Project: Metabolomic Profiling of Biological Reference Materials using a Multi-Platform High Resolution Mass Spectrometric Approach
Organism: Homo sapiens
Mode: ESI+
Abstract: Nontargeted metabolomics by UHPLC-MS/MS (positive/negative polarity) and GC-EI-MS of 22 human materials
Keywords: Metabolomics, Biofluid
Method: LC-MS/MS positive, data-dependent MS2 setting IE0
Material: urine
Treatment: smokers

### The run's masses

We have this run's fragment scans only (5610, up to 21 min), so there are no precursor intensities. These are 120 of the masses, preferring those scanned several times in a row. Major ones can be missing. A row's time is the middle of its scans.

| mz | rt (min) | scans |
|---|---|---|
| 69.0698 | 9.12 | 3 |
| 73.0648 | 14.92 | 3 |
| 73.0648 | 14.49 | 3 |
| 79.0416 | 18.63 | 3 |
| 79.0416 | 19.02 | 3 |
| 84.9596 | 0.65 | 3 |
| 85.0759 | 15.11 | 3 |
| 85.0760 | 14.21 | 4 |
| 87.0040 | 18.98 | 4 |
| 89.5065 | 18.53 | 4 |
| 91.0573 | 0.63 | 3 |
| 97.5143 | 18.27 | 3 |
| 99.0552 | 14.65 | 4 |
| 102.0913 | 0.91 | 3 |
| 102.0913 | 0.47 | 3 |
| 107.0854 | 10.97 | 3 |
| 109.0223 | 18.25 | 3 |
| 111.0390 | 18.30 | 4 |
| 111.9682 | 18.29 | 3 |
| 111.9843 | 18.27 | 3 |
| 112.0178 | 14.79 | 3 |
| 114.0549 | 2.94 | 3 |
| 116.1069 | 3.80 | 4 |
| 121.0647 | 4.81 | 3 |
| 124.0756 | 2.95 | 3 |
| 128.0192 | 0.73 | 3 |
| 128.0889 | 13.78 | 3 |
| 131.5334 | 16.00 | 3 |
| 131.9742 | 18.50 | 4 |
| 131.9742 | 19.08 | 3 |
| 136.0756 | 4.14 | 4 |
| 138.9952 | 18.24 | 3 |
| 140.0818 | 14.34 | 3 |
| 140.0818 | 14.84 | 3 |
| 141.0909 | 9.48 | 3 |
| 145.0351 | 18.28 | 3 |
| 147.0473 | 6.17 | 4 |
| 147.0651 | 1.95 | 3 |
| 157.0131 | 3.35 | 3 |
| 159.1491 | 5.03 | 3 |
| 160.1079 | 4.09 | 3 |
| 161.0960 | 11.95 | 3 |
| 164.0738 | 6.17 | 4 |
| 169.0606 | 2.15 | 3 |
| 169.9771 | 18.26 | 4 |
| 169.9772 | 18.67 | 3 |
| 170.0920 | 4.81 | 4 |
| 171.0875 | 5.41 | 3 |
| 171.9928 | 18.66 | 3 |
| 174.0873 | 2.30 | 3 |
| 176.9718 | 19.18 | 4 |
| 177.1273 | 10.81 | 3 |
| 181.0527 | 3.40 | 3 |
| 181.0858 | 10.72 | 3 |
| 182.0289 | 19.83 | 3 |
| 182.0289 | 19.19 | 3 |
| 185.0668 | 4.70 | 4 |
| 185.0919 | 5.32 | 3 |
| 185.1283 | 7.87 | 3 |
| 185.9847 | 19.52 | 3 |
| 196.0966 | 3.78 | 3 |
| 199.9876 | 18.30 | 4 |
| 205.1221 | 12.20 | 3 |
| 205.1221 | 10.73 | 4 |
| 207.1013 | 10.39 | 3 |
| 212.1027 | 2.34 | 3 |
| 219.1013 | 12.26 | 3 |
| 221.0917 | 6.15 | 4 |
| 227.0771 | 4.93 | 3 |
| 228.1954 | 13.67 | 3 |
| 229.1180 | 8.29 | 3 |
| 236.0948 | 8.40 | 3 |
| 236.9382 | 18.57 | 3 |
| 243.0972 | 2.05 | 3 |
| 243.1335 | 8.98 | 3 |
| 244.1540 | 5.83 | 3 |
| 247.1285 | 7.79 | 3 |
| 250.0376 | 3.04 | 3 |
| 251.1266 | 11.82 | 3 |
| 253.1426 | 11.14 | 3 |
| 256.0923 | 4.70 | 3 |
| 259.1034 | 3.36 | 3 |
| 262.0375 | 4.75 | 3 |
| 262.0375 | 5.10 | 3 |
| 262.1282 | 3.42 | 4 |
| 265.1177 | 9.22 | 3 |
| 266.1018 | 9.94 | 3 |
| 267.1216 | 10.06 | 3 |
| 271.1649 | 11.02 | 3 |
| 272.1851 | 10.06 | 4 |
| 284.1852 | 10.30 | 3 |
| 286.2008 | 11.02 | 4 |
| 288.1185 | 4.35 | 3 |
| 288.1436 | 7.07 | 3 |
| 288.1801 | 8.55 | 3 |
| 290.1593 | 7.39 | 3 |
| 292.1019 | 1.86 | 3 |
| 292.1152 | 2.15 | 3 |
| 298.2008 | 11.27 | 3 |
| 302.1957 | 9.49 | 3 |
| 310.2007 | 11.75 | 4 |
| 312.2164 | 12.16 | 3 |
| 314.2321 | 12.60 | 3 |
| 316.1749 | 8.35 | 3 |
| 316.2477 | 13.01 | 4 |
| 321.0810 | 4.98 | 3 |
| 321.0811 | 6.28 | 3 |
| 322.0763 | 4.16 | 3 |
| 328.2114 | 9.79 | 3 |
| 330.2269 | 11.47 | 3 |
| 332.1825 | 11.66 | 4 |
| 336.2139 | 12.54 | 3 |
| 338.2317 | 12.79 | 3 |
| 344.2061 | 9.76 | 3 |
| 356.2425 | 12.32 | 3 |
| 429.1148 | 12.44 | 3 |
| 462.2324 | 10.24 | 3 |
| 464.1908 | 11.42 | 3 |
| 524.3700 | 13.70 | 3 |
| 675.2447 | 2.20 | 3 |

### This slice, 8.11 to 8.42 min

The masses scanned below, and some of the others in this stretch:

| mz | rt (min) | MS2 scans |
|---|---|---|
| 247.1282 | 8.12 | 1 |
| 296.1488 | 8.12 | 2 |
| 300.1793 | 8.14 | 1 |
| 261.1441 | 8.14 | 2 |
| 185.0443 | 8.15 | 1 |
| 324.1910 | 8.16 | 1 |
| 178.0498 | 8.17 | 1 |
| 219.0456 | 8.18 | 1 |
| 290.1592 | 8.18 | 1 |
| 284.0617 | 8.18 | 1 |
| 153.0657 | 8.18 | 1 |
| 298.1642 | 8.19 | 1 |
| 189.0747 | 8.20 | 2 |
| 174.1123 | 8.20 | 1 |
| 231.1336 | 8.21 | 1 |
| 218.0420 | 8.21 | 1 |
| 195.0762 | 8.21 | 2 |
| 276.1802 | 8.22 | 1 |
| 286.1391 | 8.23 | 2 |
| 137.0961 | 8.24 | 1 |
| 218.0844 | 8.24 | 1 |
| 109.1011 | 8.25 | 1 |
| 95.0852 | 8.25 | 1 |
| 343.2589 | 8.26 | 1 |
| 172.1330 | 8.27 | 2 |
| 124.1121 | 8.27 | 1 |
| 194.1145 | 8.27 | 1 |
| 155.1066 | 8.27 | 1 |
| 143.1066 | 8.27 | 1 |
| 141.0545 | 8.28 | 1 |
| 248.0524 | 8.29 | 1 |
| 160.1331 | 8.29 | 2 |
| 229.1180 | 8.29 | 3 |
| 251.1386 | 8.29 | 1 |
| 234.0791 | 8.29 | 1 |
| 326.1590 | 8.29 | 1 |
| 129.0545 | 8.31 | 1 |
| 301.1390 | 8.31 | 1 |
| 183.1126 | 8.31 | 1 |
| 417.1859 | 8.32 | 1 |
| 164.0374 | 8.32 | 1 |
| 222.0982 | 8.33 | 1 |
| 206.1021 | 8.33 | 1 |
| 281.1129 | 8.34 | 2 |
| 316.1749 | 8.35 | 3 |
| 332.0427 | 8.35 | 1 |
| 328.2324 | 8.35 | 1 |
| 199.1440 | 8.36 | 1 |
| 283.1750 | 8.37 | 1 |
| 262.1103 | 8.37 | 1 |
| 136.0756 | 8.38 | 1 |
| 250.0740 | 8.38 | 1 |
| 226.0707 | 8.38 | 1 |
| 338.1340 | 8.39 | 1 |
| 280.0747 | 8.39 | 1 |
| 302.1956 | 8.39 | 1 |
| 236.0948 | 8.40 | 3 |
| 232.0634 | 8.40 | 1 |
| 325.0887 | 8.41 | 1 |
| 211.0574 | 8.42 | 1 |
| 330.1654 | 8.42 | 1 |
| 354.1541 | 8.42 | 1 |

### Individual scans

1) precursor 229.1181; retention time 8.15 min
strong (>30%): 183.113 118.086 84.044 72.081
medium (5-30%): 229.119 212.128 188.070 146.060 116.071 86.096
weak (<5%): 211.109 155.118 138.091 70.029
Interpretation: Ion formula C10H17N2O4+; adduct and structure open. Confidence 1.00. Likely class: Carboxylic acids and derivatives.
Assigned peaks: 229.119 C10H17N2O4+ precursor; 183.113 C9H15N2O2+ (CH2O2 lost); 155.118 C8H15N2O+ (C2H2O3 lost); 146.060 C9H8NO+; 118.086 C5H12NO2+; 116.071 C5H10NO2+; 86.096 C5H12N+; 84.044 C4H6NO+; 72.081 C4H10N+; 70.029 C3H4NO+
Structure candidates for C10H16N2O4 [M+H]+, most likely first: Pyroglutamylvaline, CC(C)C(NC(=O)C1CCC(=O)N1)C(=O)O: 0.29; 3-(3,6-dioxo-5-propan-2-ylpiperazin-2-yl)propanoic acid, CC(C)C1NC(=O)C(CCC(=O)O)NC1=O: 0.07; not listed: 0.64

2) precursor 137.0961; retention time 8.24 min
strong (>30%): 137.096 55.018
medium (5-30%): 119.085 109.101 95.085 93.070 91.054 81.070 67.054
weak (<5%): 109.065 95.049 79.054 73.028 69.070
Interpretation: Ion formula C9H13O+; adduct and structure open. May be an in-source fragment. Confidence 0.99.
Assigned peaks: 137.096 C9H13O+ precursor; 119.085 C9H11+ (H2O lost); 109.101 C8H13+ (CO lost); 109.065 C7H9O+ (C2H4 lost); 95.085 C7H11+ (C2H2O lost); 95.049 C6H7O+ (C3H6 lost); 93.070 C7H9+ (C2H4O lost); 91.054 C7H7+ (C2H6O lost); 81.070 C6H9+ (C3H4O lost); 79.054 C6H7+ (C3H6O lost); 69.070 C5H9+ (C4H4O lost); 67.054 C5H7+ (C4H6O lost); 55.018 C3H3O+ (C6H10 lost)

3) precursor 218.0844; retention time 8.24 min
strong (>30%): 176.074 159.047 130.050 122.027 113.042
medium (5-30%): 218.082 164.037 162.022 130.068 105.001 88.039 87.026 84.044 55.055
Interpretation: Ion formula C9H16NO3S+; adduct and structure open. Confidence 1.00.
Assigned peaks: 218.082 C9H16NO3S+ precursor; 176.074 C7H14NO2S+ (C2H2O lost); 164.037 C5H10NO3S+ (C4H6 lost); 162.022 C5H8NO3S+ (C4H8 lost); 159.047 C7H11O2S+ (C2H5NO lost); 130.068 C6H12NS+ (C3H4O3 lost); 130.050 C5H8NO3+ (C4H8S lost); 122.027 C3H8NO2S+ (C6H8O lost); 113.042 C6H9S+; 105.001 C3H5O2S+; 88.039 C3H6NO2+; 87.026 C4H7S+; 84.044 C4H6NO+; 55.055 C4H7+

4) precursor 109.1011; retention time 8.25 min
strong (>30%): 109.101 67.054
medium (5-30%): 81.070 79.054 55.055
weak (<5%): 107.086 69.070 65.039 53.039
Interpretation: Ion formula C8H13+; adduct and structure open. Confidence 1.00.
Assigned peaks: 109.101 C8H13+ precursor; 81.070 C6H9+ (C2H4 lost); 79.054 C6H7+ (C2H6 lost); 67.054 C5H7+ (C3H6 lost); 55.055 C4H7+ (C4H6 lost)

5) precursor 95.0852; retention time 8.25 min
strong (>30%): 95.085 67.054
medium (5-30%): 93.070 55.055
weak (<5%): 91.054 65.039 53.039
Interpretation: Ion formula C7H11+; adduct and structure open. Confidence 1.00.
Assigned peaks: 95.085 C7H11+ precursor; 67.054 C5H7+ (C2H4 lost); 65.039 C5H5+ (C2H6 lost); 55.055 C4H7+ (C3H4 lost); 53.039 C4H5+ (C3H6 lost)

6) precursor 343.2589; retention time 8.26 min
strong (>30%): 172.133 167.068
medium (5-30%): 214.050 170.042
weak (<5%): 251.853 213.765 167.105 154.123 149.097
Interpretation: Ion formula C18H35N2O4+; adduct and structure open. Another ion of the same compound would help confirm this. Much of the strong signal is not assigned to this ion.

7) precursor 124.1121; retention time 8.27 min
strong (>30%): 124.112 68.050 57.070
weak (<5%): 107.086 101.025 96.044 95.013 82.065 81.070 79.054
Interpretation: Ion formula C8H14N+; adduct and structure open. May be an in-source fragment. Confidence 0.99.
Assigned peaks: 124.112 C8H14N+ precursor; 107.086 C8H11+ (NH3 lost); 82.065 C5H8N+ (C3H6 lost); 81.070 C6H9+ (C2H5N lost); 79.054 C6H7+ (C2H7N lost); 68.050 C4H6N+ (C4H8 lost); 57.070 C4H9+ (C4H5N lost)

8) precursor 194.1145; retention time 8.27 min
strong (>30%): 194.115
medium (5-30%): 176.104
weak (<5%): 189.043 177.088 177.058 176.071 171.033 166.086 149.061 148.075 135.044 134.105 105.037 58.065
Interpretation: Likely gabapentin, NCC1(CC(=O)O)CCCCC1 (C9H17NO2, [M+Na]+). Another ion of the same compound would help confirm this. Confidence 0.71.
Assigned peaks: 194.115 C9H17NNaO2+ precursor; 177.088 C9H14NaO2+ (NH3 lost); 176.104 C9H15NNaO+ (H2O lost); 58.065 C3H8N+

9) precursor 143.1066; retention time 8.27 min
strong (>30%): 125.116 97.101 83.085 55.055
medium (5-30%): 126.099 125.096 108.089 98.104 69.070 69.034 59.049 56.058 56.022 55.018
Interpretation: Ion formula C8H15O2+; adduct and structure open. Confidence 1.00.
Assigned peaks: 125.096 C8H13O+ (H2O lost); 97.101 C7H13+ (CH2O2 lost); 83.085 C6H11+ (C2H4O2 lost); 69.070 C5H9+ (C3H6O2 lost); 69.034 C4H5O+ (C4H10O lost); 59.049 C3H7O+ (C5H8O lost); 55.055 C4H7+ (C4H8O2 lost); 55.018 C3H3O+ (C5H12O lost)

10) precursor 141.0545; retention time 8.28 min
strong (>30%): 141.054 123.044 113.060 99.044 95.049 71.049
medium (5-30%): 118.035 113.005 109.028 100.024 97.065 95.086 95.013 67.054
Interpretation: Ion formula C7H9O3+; adduct and structure open. Confidence 0.99.
Assigned peaks: 141.054 C7H9O3+ precursor; 123.044 C7H7O2+ (H2O lost); 113.060 C6H9O2+ (CO lost); 109.028 C6H5O2+ (CH4O lost); 99.044 C5H7O2+ (C2H2O lost); 97.065 C6H9O+ (CO2 lost); 95.049 C6H7O+ (CH2O2 lost); 95.013 C5H3O2+ (C2H6O lost); 71.049 C4H7O+ (C3H2O2 lost); 67.054 C5H7+ (C2H2O3 lost)

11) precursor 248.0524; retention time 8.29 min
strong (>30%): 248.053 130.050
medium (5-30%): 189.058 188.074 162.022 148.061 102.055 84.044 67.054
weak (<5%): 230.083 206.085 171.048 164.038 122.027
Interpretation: Ion formula C10H11NNaO5+; adduct and structure open. Another ion of the same compound would help confirm this. Confidence 0.94.
Assigned peaks: 248.053 C10H11NNaO5+ precursor; 130.050 C5H8NO3+; 102.055 C4H8NO2+; 84.044 C4H6NO+; 67.054 C5H7+

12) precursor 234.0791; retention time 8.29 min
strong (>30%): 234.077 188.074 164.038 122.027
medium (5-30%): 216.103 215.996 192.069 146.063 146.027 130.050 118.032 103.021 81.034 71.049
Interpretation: Ion C9H16NO4S+, likely [M+H]+ of C9H15NO4S; structure open. Confidence 0.97.
Assigned peaks: 192.069 C7H14NO3S+ (C2H2O lost); 188.074 C8H14NO2S+ (CH2O2 lost); 164.038 C5H10NO3S+ (C4H6O lost); 146.063 C6H12NOS+ (C3H4O3 lost); 146.027 C5H8NO2S+ (C4H8O2 lost); 130.050 C5H8NO3+; 122.027 C3H8NO2S+; 118.032 C4H8NOS+; 103.021 C4H7OS+; 81.034 C5H5O+; 71.049 C4H7O+

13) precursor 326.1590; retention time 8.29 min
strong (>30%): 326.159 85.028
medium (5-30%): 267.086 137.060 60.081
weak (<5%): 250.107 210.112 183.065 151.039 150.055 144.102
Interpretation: Ion C16H24NO6+, likely [M+H]+ of C16H23NO6; structure open. Confidence 0.95.
Assigned peaks: 326.159 C16H24NO6+ precursor; 267.086 C13H15O6+ (C3H9N lost); 250.107 C13H16NO4+ (C3H8O2 lost); 183.065 C9H11O4+; 150.055 C8H8NO2+; 137.060 C8H9O2+; 85.028 C4H5O2+; 60.081 C3H10N+
Structure candidates for C16H23NO6 [M+H]+, most likely first: COc1cc(CC(=O)OC(CC(=O)[O-])C[N+](C)(C)C)ccc1O (in silico): 0.15; not listed: 0.85

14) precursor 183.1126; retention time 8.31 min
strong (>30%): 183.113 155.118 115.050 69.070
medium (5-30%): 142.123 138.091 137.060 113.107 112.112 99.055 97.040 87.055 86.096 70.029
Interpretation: Best ion formula, uncertain: C9H15N2O2+. Confidence 0.89.
Assigned peaks: 183.113 C9H15N2O2+ precursor; 155.118 C8H15N2O+ (CO lost); 138.091 C8H12NO+ (CH3NO lost); 137.060 C8H9O2+ (CH6N2 lost); 115.050 C4H7N2O2+ (C5H8 lost); 113.107 C6H13N2+ (C3H2O2 lost); 112.112 C7H14N+ (C2HNO2 lost); 99.055 C4H7N2O+ (C5H8O lost); 97.040 C4H5N2O+ (C5H10O lost); 87.055 C3H7N2O+ (C6H8O lost); 86.096 C5H12N+ (C4H3NO2 lost); 70.029 C3H4NO+; 69.070 C5H9+

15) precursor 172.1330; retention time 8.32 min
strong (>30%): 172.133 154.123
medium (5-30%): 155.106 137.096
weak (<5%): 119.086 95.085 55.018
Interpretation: Appears at about the same time as scan 8, and the two masses fit one molecule, C9H17NO2, as [M+Na]+ there and [M+H]+ here. [M+H]+ of gabapentin (C9H17NO2); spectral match. NCC1(CC(=O)O)CCCCC1.
Assigned peaks: 172.133 C9H18NO2+ precursor; 155.106 C9H15O2+ (NH3 lost); 154.123 C9H16NO+ (H2O lost); 137.096 C9H13O+ (H2O + NH3 lost); 119.086 C9H11+ (2 H2O + NH3 lost); 95.085 C7H11+ (C2H7NO2 lost); 55.018 C3H3O+

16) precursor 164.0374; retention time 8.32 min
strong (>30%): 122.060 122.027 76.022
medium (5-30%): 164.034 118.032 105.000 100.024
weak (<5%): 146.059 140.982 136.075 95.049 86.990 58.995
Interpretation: Likely N-acetyl-l-cysteine, CC(=O)NC(CS)C(=O)O or a close isomer (C5H9NO3S, [M+H]+). Confidence 0.74.
Assigned peaks: 122.027 C3H8NO2S+ (C2H2O lost); 118.032 C4H8NOS+ (CH2O2 lost); 105.000 C3H5O2S+ (C2H5NO lost); 76.022 C2H6NS+ (C3H4O3 lost)
Structure candidates for C5H9NO3S [M+H]+, most likely first: N-acetyl-l-cysteine, CC(=O)NC(CS)C(=O)O: 0.21; not listed: 0.79

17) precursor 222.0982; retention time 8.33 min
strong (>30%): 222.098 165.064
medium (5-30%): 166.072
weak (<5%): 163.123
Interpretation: Ion formula C9H12N5O2+; adduct and structure open. Confidence 0.98.
Assigned peaks: 222.098 C9H12N5O2+ precursor; 166.072 C6H8N5O+ (C3H4O lost); 165.064 C6H7N5O+•

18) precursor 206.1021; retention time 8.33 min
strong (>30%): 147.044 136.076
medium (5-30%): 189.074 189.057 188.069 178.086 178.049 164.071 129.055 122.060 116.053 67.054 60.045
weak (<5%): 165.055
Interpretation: Ion formula C8H16NO5+; adduct and structure open. Another ion of the same compound would help confirm this.

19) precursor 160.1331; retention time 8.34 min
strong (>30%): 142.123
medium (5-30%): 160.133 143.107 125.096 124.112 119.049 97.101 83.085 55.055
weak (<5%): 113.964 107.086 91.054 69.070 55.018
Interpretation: Level 2: Pregabalin | C8H17NO2 | [M+H]+ | CC(C)CC(CN)CC(=O)O Stereochemistry is not determined.
Assigned peaks: 160.133 C8H18NO2+ precursor; 143.107 C8H15O2+ (NH3 lost); 142.123 C8H16NO+ (H2O lost); 125.096 C8H13O+ (H2O + NH3 lost); 124.112 C8H14N+ (2 H2O lost); 107.086 C8H11+ (2 H2O + NH3 lost); 97.101 C7H13+ (CH5NO2 lost); 83.085 C6H11+ (C2H7NO2 lost); 69.070 C5H9+ (C3H9NO2 lost); 55.055 C4H7+; 55.018 C3H3O+

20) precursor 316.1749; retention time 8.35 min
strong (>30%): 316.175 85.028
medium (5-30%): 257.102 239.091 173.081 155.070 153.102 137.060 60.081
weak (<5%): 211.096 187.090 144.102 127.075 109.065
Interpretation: [M+H]+ of CAR 8:2;O2, C15H25NO6 (rule-based lipid annotation). Only the carbons, unsaturation and extra oxygens of the chain are known.
Assigned peaks: 316.175 C15H26NO6+ precursor; 257.102 C12H17O6+ (C3H9N lost); 239.091 C12H15O5+; 211.096 C11H15O4+; 173.081 C8H13O4+; 155.070 C8H11O3+; 144.102 C7H14NO2+; 137.060 C8H9O2+; 127.075 C7H11O2+; 109.065 C7H9O+; 85.028 C4H5O2+; 60.081 C3H10N+

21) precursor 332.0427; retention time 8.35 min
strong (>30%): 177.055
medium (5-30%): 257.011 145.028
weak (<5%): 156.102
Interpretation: Ion formula C12H14NO8S+; adduct and structure open. Confidence 1.00.
Assigned peaks: 257.011 C10H9O6S+ (C2H5NO2 lost); 177.055 C10H9O3+; 145.028 C9H5O2+

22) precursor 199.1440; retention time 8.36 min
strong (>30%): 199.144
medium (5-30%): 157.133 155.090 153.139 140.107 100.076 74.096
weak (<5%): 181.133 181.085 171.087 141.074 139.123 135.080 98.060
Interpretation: Ion formula C10H19N2O2+; adduct and structure open. Confidence 1.00.
Assigned peaks: 199.144 C10H19N2O2+ precursor; 181.133 C10H17N2O+ (H2O lost); 157.133 C8H17N2O+ (C2H2O lost); 153.139 C9H17N2+ (CH2O2 lost); 140.107 C8H14NO+ (C2H5NO lost); 139.123 C8H15N2+ (C2H4O2 lost); 135.080 C9H11O+; 100.076 C5H10NO+ (C5H9NO lost); 98.060 C5H8NO+; 74.096 C4H12N+

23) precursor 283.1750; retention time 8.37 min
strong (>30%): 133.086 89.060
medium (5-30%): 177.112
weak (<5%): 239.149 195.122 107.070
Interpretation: Putatively Hexaethylene glycol (C12H26O7, [M+H]+): OCCOCCOCCOCCOCCOCCO.
Assigned peaks: 239.149 C10H23O6+ (C2H4O lost); 195.122 C8H19O5+ (*OCCOCCOCCOCCO); 177.112 C8H17O4+ (*CCOCCOCCOCCO); 133.086 C6H13O3+ (*CCOCCOCCO); 89.060 C4H9O2+ (*CCOCCO)

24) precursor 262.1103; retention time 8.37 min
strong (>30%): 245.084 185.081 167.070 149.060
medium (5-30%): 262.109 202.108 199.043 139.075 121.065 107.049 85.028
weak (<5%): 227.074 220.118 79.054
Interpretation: Level 4: C11H20NO4S+.
Assigned peaks: 262.109 C11H20NO4S+ precursor; 245.084 C11H17O4S+ (NH3 lost); 227.074 C11H15O3S+ (H2O + NH3 lost); 202.108 C9H16NO4+ (C2H4S lost); 199.043 C9H11O3S+; 185.081 C9H13O4+ (C2H7NS lost); 167.070 C9H11O3+; 149.060 C9H9O2+; 139.075 C8H11O2+; 121.065 C8H9O+; 107.049 C7H7O+; 85.028 C4H5O2+

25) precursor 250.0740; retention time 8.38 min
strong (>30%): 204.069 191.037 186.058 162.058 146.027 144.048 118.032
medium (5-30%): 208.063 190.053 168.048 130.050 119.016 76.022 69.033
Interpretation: Ion C9H16NO5S+, likely [M+H]+ of C9H15NO5S; structure open. Confidence 0.98.
Assigned peaks: 208.063 C7H14NO4S+ (C2H2O lost); 204.069 C8H14NO3S+ (CH2O2 lost); 191.037 C7H11O4S+ (C2H5NO lost); 190.053 C7H12NO3S+ (C2H4O2 lost); 186.058 C8H12NO2S+ (CH2O2 + H2O lost); 168.048 C8H10NOS+; 162.058 C6H12NO2S+ (C3H4O3 lost); 146.027 C5H8NO2S+; 144.048 C6H10NOS+; 130.050 C5H8NO3+; 119.016 C4H7O2S+; 118.032 C4H8NOS+; 76.022 C2H6NS+; 69.033 C4H5O+
Structure candidates for C9H15NO5S [M+H]+, most likely first: CC(=O)NC(CSCC(C)C(=O)O)C(=O)O: 0.35; 3-[(2R)-2-acetamido-2-carboxyethyl]sulfanylbutanoic acid, CC(=O)NC(CSC(C)CC(=O)O)C(=O)O: 0.26; not listed: 0.39

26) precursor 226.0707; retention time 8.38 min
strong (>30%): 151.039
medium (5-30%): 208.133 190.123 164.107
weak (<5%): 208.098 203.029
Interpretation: Ion formula C10H12NO5+; adduct and structure open. Confidence 0.99.
Assigned peaks: 151.039 C8H7O3+ (C2H5NO2 lost)

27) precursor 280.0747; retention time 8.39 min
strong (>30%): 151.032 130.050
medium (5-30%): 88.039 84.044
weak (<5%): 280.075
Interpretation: Ion C12H14N3O3S+, likely [M+H]+ of C12H13N3O3S; structure open. Confidence 0.91.
Assigned peaks: 280.075 C12H14N3O3S+ precursor; 151.032 C7H7N2S+; 130.050 C5H8NO3+; 88.039 C3H6NO2+; 84.044 C4H6NO+
Structure candidates for C12H13N3O3S [M+H]+, most likely first: 2-acetamido-3-(1H-benzimidazol-2-ylsulfanyl)propanoic acid, CC(=O)NC(CSc1nc2ccccc2[nH]1)C(=O)O: 0.12; not listed: 0.88

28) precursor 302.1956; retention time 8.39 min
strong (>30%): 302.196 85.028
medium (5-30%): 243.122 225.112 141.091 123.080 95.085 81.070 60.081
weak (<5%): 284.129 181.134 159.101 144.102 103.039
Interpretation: Level 3: CAR 8:1;O | C15H27NO5 | [M+H]+.
Assigned peaks: 302.196 C15H28NO5+ precursor; 243.122 C12H19O5+ (C3H9N lost); 225.112 C12H17O4+; 144.102 C7H14NO2+; 141.091 C8H13O2+; 123.080 C8H11O+; 95.085 C7H11+; 85.028 C4H5O2+; 81.070 C6H9+; 60.081 C3H10N+

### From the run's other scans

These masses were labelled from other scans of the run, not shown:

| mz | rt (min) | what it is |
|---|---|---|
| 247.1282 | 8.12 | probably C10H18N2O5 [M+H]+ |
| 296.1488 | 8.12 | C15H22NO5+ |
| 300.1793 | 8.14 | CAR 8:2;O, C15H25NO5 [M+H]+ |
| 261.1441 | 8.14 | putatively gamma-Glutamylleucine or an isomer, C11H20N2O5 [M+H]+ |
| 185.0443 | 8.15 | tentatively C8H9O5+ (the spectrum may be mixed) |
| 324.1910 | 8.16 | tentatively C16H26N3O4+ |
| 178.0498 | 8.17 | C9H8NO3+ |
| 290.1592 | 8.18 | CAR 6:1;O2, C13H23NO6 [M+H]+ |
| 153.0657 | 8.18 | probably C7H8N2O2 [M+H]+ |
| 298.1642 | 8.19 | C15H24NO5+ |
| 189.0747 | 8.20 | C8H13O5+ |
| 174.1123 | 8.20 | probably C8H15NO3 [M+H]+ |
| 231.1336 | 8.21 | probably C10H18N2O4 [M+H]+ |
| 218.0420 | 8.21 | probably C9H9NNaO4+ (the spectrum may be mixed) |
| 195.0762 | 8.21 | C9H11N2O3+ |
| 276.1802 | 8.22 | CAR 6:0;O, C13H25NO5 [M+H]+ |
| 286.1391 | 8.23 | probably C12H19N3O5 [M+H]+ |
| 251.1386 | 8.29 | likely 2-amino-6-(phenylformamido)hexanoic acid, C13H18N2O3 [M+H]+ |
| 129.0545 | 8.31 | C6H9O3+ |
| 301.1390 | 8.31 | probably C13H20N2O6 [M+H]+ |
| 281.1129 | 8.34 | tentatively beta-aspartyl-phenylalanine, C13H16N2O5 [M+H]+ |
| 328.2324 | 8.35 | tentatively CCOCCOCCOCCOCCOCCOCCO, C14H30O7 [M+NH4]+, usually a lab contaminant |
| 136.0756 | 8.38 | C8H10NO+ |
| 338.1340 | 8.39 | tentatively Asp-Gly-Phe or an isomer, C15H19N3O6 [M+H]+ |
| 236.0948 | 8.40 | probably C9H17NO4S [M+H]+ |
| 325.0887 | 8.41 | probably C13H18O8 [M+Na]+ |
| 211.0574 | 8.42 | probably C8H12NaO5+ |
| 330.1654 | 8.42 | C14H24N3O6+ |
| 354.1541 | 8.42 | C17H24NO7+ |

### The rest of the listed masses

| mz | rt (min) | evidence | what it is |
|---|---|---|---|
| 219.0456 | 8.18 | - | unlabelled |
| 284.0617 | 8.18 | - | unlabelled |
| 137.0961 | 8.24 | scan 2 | C9H13O+ |
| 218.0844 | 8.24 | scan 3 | C9H16NO3S+ |
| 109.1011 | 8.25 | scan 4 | C8H13+ |
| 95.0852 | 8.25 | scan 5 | C7H11+ |
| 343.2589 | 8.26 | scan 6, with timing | probably [2M+H]+ of the molecule that gives 172.1330 (putatively gabapentin) |
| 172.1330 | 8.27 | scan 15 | putatively gabapentin, C9H17NO2 [M+H]+ |
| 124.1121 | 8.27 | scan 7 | C8H14N+ |
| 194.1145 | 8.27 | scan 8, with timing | probably [M+Na]+ of the molecule that gives 172.1330 (putatively gabapentin) |
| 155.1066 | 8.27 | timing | probably [M+H-NH3]+ of the molecule that gives 172.1330 (putatively gabapentin) |
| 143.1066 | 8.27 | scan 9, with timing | probably [M+H-NH3]+ of the molecule that gives 160.1331 (putatively Pregabalin) |
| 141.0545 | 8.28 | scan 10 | C7H9O3+ |
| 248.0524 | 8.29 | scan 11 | probably C10H11NNaO5+ |
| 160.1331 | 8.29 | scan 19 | putatively Pregabalin, C8H17NO2 [M+H]+ |
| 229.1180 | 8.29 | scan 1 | C10H17N2O4+ |
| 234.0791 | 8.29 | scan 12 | probably C9H15NO4S [M+H]+ |
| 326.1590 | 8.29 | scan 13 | probably C16H23NO6 [M+H]+ |
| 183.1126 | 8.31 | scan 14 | tentatively C9H15N2O2+ |
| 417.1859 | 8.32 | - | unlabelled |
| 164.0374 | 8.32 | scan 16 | likely N-acetyl-l-cysteine or an isomer, C5H9NO3S [M+H]+ |
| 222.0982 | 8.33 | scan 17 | C9H12N5O2+ |
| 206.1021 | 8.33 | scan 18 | probably C8H16NO5+ |
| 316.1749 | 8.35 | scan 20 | CAR 8:2;O2, C15H25NO6 [M+H]+ |
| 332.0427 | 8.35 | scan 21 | C12H14NO8S+ |
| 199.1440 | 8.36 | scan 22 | C10H19N2O2+ |
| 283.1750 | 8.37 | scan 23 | putatively Hexaethylene glycol, C12H26O7 [M+H]+, usually a lab contaminant |
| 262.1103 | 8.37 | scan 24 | C11H20NO4S+ |
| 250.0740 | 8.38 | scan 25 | probably C9H15NO5S [M+H]+ |
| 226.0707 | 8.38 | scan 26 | C10H12NO5+ |
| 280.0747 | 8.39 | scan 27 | probably C12H13N3O3S [M+H]+ |
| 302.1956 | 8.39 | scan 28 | CAR 8:1;O, C15H27NO5 [M+H]+ |
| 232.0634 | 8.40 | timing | probably [M+H-H2O]+ of the molecule that gives 250.0740 (C9H15NO5S) |

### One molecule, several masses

- At 8.27 min, 4 masses probably come from one molecule, putatively gabapentin (C9H17NO2): 172.1330 [M+H]+, 194.1145 [M+Na]+, 343.2589 [2M+H]+ and 155.1066 [M+H-NH3]+.
- At 8.29 min, 2 masses probably come from one molecule, putatively Pregabalin (C8H17NO2): 160.1331 [M+H]+ and 143.1066 [M+H-NH3]+.
- At 8.38 min, 2 masses probably come from one molecule, C9H15NO5S: 250.0740 [M+H]+ and 232.0634 [M+H-H2O]+.